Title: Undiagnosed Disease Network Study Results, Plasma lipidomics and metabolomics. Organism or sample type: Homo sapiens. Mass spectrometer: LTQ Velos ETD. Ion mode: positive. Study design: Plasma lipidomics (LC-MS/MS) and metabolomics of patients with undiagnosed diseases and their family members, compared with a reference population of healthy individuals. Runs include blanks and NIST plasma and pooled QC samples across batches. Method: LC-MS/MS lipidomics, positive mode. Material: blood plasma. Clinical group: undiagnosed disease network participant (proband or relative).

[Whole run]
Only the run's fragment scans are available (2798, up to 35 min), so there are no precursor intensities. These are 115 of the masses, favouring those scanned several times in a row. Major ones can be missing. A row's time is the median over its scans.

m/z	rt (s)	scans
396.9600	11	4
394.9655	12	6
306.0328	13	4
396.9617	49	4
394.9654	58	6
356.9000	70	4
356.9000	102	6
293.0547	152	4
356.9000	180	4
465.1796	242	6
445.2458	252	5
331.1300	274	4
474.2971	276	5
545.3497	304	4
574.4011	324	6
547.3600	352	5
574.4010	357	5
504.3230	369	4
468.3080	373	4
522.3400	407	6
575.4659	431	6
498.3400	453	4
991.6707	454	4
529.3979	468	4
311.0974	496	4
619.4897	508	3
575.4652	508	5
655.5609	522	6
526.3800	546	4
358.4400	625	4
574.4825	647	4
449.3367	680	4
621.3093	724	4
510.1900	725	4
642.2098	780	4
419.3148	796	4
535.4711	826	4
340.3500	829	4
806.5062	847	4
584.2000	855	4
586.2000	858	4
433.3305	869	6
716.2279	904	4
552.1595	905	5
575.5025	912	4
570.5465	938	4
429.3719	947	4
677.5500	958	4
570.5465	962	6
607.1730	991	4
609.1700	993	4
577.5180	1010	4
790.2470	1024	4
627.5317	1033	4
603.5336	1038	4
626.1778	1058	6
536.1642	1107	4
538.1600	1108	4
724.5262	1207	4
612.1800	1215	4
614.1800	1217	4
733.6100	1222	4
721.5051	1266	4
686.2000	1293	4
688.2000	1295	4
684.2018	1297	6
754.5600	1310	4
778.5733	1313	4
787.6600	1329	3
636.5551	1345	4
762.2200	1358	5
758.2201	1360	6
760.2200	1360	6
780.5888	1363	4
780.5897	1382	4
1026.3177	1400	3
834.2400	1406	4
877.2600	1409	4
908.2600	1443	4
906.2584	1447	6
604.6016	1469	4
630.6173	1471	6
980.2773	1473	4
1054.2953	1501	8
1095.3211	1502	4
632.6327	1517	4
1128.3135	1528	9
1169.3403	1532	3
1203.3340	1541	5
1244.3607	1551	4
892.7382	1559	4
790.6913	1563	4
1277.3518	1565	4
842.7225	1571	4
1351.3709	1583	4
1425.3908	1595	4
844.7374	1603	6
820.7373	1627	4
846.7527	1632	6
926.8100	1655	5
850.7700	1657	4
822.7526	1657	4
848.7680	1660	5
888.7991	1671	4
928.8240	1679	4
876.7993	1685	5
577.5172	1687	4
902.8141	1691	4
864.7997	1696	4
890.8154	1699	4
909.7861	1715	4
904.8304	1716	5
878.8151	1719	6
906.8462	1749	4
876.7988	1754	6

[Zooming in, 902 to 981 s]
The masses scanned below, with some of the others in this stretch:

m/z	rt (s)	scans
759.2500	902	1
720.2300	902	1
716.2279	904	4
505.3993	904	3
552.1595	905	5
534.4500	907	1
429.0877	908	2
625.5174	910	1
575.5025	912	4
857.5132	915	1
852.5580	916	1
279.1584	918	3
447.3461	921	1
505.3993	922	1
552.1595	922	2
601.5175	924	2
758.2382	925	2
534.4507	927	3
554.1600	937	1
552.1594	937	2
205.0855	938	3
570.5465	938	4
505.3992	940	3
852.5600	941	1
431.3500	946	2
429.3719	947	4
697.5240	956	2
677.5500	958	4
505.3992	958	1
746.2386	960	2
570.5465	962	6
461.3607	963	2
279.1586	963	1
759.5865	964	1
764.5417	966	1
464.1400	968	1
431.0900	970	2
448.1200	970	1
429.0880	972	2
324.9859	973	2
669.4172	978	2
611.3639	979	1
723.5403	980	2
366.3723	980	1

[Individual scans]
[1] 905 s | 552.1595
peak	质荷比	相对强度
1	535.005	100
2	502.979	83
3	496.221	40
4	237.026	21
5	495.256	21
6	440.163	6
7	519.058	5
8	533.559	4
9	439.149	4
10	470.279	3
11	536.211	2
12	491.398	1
Reads as siloxane background ion. A better scan would help confirm this. Confidence 0.93.

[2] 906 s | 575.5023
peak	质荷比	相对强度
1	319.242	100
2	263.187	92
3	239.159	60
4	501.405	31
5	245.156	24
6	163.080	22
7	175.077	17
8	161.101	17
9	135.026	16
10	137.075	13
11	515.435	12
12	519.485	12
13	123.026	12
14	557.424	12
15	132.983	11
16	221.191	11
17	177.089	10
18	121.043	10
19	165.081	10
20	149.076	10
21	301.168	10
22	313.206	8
Composition C37H67O4+; not identified further. A better scan would help confirm this. Much of the strong signal is not assigned to this ion.

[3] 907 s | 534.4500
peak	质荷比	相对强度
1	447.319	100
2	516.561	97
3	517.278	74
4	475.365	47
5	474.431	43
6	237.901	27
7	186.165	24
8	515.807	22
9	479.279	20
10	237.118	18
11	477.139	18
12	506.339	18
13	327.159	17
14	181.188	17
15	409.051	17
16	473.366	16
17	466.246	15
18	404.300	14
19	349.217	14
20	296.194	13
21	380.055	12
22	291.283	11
Ion formula probably C33H60NO4+. A better scan would help confirm this. Much of the strong signal is not assigned to this ion.

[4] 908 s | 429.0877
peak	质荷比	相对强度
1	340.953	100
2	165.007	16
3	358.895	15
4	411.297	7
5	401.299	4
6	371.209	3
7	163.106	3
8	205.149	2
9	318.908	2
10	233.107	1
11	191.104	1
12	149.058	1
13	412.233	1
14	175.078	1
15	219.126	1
Reads as siloxane background ion. A better scan would help confirm this. Confidence 0.93.

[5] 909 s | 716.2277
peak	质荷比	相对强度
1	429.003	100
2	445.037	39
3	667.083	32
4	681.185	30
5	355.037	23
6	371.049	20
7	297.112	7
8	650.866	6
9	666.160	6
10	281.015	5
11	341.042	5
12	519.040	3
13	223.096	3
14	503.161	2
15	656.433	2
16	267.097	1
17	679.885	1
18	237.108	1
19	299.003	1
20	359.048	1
Reads as siloxane background ion. A better scan would help confirm this. Confidence 0.93.

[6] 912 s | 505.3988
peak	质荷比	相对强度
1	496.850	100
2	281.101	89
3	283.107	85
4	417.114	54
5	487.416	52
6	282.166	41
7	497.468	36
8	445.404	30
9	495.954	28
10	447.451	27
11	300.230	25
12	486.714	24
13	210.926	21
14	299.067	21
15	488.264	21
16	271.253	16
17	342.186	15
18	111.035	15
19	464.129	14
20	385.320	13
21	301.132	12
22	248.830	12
Ion formula probably C30H53N2O4+. A better scan would help confirm this. Much of the strong signal is not assigned to this ion.

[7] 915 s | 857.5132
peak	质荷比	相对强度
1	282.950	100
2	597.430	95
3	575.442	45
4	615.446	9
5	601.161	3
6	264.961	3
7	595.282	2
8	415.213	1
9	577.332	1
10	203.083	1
Composition C43H79NaO13P+; not identified further. Confidence 0.95. Likely class: Glycerophospholipids. A better scan would help confirm this.
Assigned peaks:
  597.430 C34H62O6P+

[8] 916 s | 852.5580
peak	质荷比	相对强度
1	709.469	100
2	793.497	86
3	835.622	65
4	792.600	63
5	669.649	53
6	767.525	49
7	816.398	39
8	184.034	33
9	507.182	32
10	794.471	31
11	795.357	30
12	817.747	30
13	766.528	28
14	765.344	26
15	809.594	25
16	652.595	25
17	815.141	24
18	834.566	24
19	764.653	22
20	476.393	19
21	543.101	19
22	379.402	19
Ion formula probably C43H83NO13P+. Another ion of the same compound would help confirm this.

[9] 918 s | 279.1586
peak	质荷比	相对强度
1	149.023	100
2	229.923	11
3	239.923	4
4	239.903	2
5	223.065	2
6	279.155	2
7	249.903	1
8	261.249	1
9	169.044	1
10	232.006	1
Likely formula C16H22O4 ([M+H]+, ion C16H23O4+). Confidence 0.92. Likely class: Benzene and substituted derivatives.
Assigned peaks:
  149.023 C8H5O3+

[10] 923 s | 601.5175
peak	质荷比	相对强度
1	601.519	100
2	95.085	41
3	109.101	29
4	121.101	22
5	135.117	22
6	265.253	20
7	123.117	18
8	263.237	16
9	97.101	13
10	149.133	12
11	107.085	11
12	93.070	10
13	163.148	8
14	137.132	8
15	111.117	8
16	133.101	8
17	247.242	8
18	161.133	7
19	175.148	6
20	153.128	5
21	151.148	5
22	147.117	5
Likely formula C39H70O5 ([M+H-H2O]+, ion C39H69O4+). Confidence 0.84.
Assigned peaks:
  601.519 precursor
  265.253 C18H33O+
  263.237 C18H31O+
  247.242 C18H31+
  175.148 C13H19+
  163.148 C12H19+
  161.133 C12H17+
  153.128 C10H17O+
  151.148 C11H19+
  149.133 C11H17+
  147.117 C11H15+
  137.132 C10H17+
  135.117 C10H15+
  133.101 C10H13+
  123.117 C9H15+
  121.101 C9H13+
  111.117 C8H15+
  109.101 C8H13+
  107.085 C8H11+
  97.101 C7H13+
  95.085 C7H11+
  93.070 C7H9+

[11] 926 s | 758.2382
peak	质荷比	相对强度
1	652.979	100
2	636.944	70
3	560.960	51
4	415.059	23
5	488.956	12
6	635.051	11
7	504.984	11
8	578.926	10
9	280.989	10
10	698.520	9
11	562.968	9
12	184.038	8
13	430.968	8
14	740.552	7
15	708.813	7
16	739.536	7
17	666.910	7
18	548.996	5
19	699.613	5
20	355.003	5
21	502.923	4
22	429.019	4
Reads as siloxane background ion. A better scan would help confirm this. Confidence 0.93.

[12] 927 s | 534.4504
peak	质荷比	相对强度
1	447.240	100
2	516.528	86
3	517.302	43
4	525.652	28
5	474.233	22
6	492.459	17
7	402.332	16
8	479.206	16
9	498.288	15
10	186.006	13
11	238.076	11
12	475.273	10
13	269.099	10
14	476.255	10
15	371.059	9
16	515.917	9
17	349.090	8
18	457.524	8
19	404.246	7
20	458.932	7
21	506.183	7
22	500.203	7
Ion formula probably C33H60NO4+. A better scan would help confirm this. Much of the strong signal is not assigned to this ion.

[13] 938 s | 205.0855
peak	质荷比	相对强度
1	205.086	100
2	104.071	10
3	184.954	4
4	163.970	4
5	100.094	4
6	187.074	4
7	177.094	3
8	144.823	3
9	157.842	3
Ion formula probably C12H13O3+.

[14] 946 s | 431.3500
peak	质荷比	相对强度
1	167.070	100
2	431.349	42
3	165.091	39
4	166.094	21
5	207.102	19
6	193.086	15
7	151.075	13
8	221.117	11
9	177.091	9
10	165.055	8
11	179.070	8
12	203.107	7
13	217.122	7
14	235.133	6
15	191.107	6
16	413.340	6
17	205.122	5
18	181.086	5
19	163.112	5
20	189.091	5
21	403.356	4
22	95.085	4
Ion formula probably C28H47O3+. A better scan would help confirm this. Confidence 0.74.
Assigned peaks:
  431.349 precursor
  413.340 C28H45O2+ loss of H2O
  403.356 C27H47O2+ loss of CO
  235.133 C14H19O3+
  221.117 C13H17O3+
  217.122 C14H17O2+
  207.102 C12H15O3+
  205.122 C13H17O2+
  203.107 C13H15O2+
  193.086 C11H13O3+
  191.107 C12H15O2+
  189.091 C12H13O2+
  181.086 C10H13O3+
  179.070 C10H11O3+
  177.091 C11H13O2+
  167.070 C9H11O3+
  165.091 C10H13O2+
  165.055 C9H9O3+
  163.112 C11H15O+
  151.075 C9H11O2+
  95.085 C7H11+

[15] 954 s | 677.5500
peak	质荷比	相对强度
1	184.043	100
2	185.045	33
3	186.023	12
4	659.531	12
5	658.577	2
Reads as inorganic or metal-containing ion. A better scan would help confirm this. Confidence 0.76.

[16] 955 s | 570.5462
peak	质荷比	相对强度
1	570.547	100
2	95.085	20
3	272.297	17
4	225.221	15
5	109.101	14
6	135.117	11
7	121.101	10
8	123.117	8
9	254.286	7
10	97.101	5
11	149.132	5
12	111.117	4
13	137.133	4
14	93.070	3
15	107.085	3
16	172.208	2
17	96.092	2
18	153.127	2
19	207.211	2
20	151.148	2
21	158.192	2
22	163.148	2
By mass alone: 163.148 C12H19+, 153.127 C10H17O+, 151.148 C11H19+, 149.132 C11H17+, 137.133 C10H17+, 135.117 C10H15+, 123.117 C9H15+, 121.101 C9H13+, 111.117 C8H15+, 109.101 C8H13+, 107.085 C8H11+, 97.101 C7H13+, 95.085 C7H11+, 93.070 C7H9+.

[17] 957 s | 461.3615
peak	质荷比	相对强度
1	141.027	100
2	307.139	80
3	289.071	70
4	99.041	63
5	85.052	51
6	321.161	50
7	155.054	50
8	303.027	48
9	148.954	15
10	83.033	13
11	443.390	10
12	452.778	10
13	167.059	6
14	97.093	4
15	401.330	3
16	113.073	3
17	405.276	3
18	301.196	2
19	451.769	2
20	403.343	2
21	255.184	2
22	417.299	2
Composition C29H49O4+; not identified further. A better scan would help confirm this. Much of the strong signal is not assigned to this ion.

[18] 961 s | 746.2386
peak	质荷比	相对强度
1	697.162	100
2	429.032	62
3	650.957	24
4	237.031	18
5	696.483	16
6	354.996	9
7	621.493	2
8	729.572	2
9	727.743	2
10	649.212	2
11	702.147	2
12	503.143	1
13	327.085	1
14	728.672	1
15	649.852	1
Reads as siloxane background ion. A better scan would help confirm this. Confidence 0.93.

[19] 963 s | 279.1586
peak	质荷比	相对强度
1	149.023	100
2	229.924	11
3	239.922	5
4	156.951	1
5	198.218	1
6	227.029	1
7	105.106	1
Likely formula C16H22O4 ([M+H]+, ion C16H23O4+). Confidence 0.92. Likely class: Benzene and substituted derivatives.
Assigned peaks:
  149.023 C8H5O3+

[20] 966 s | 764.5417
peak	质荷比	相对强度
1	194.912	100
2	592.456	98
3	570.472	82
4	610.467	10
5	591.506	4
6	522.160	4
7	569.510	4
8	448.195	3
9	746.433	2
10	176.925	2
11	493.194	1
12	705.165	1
Ion formula probably C40H79NO10P+. A better scan would help confirm this.

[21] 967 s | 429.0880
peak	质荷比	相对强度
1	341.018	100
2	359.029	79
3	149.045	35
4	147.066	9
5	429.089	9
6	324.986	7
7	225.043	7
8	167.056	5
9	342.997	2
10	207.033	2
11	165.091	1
Reads as siloxane background ion. Confidence 0.95.

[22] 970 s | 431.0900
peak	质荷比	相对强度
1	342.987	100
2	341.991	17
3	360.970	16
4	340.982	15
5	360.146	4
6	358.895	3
Reads as inorganic or metal-containing ion. Confidence 0.65.

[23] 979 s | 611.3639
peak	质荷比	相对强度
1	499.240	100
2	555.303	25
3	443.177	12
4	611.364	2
Ion formula probably C40H52O3P+. Confidence 0.66. Likely class: Benzene and substituted derivatives.
Structure candidates for C40H51O3P [M+H]+, most likely first:
  CC(C)(C)c1ccc(OP(Oc2ccc(-c3ccccc3)cc2)Oc2ccc(C(C)(C)C)cc2C(C)(C)C)c(C(C)(C)C)c1 (in silico) (10%)
  not listed (90%)
Assigned peaks:
  611.364 precursor
  555.303 C36H44O3P+ loss of C4H8
  499.240 C32H36O3P+
  443.177 C28H28O3P+

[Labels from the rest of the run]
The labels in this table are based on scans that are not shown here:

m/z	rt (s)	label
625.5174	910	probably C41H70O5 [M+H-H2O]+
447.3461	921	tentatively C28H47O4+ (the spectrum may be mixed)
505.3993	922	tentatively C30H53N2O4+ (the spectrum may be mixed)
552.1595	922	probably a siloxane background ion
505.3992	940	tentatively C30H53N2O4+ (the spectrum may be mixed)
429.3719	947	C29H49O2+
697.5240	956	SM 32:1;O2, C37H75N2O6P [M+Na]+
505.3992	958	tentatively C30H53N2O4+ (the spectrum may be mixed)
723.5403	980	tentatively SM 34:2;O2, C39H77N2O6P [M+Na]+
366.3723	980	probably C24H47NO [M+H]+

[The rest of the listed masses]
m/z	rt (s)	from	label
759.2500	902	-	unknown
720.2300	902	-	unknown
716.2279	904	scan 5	probably a siloxane background ion
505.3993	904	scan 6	tentatively C30H53N2O4+ (the spectrum may be mixed)
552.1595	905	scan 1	probably a siloxane background ion
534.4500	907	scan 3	tentatively C33H60NO4+ (the spectrum may be mixed)
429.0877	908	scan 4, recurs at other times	probably a siloxane background ion (perhaps background, or a peak's tail)
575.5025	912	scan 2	probably C37H67O4+ (the spectrum may be mixed)
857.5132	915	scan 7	probably C43H79NaO13P+
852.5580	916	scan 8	tentatively C43H83NO13P+
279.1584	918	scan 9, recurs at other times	probably C16H22O4 [M+H]+ (perhaps background, or a peak's tail)
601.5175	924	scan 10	probably C39H70O5 [M+H-H2O]+
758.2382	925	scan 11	probably a siloxane background ion
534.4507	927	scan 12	tentatively C33H60NO4+ (the spectrum may be mixed)
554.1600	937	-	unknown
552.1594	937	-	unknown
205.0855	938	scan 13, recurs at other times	tentatively C12H13O3+ (perhaps background, or a peak's tail)
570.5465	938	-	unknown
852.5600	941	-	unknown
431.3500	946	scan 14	tentatively C28H47O3+
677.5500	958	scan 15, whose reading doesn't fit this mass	unknown
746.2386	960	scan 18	probably a siloxane background ion
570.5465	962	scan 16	unknown
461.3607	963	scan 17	probably C29H49O4+ (the spectrum may be mixed)
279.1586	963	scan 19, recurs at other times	probably C16H22O4 [M+H]+ (perhaps background, or a peak's tail)
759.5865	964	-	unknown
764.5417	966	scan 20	tentatively C40H79NO10P+
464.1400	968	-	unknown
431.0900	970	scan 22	probably an inorganic or metal-containing ion
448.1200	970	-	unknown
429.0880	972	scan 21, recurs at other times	probably a siloxane background ion (perhaps background, or a peak's tail)
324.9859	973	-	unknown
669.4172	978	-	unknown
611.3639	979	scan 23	tentatively C40H52O3P+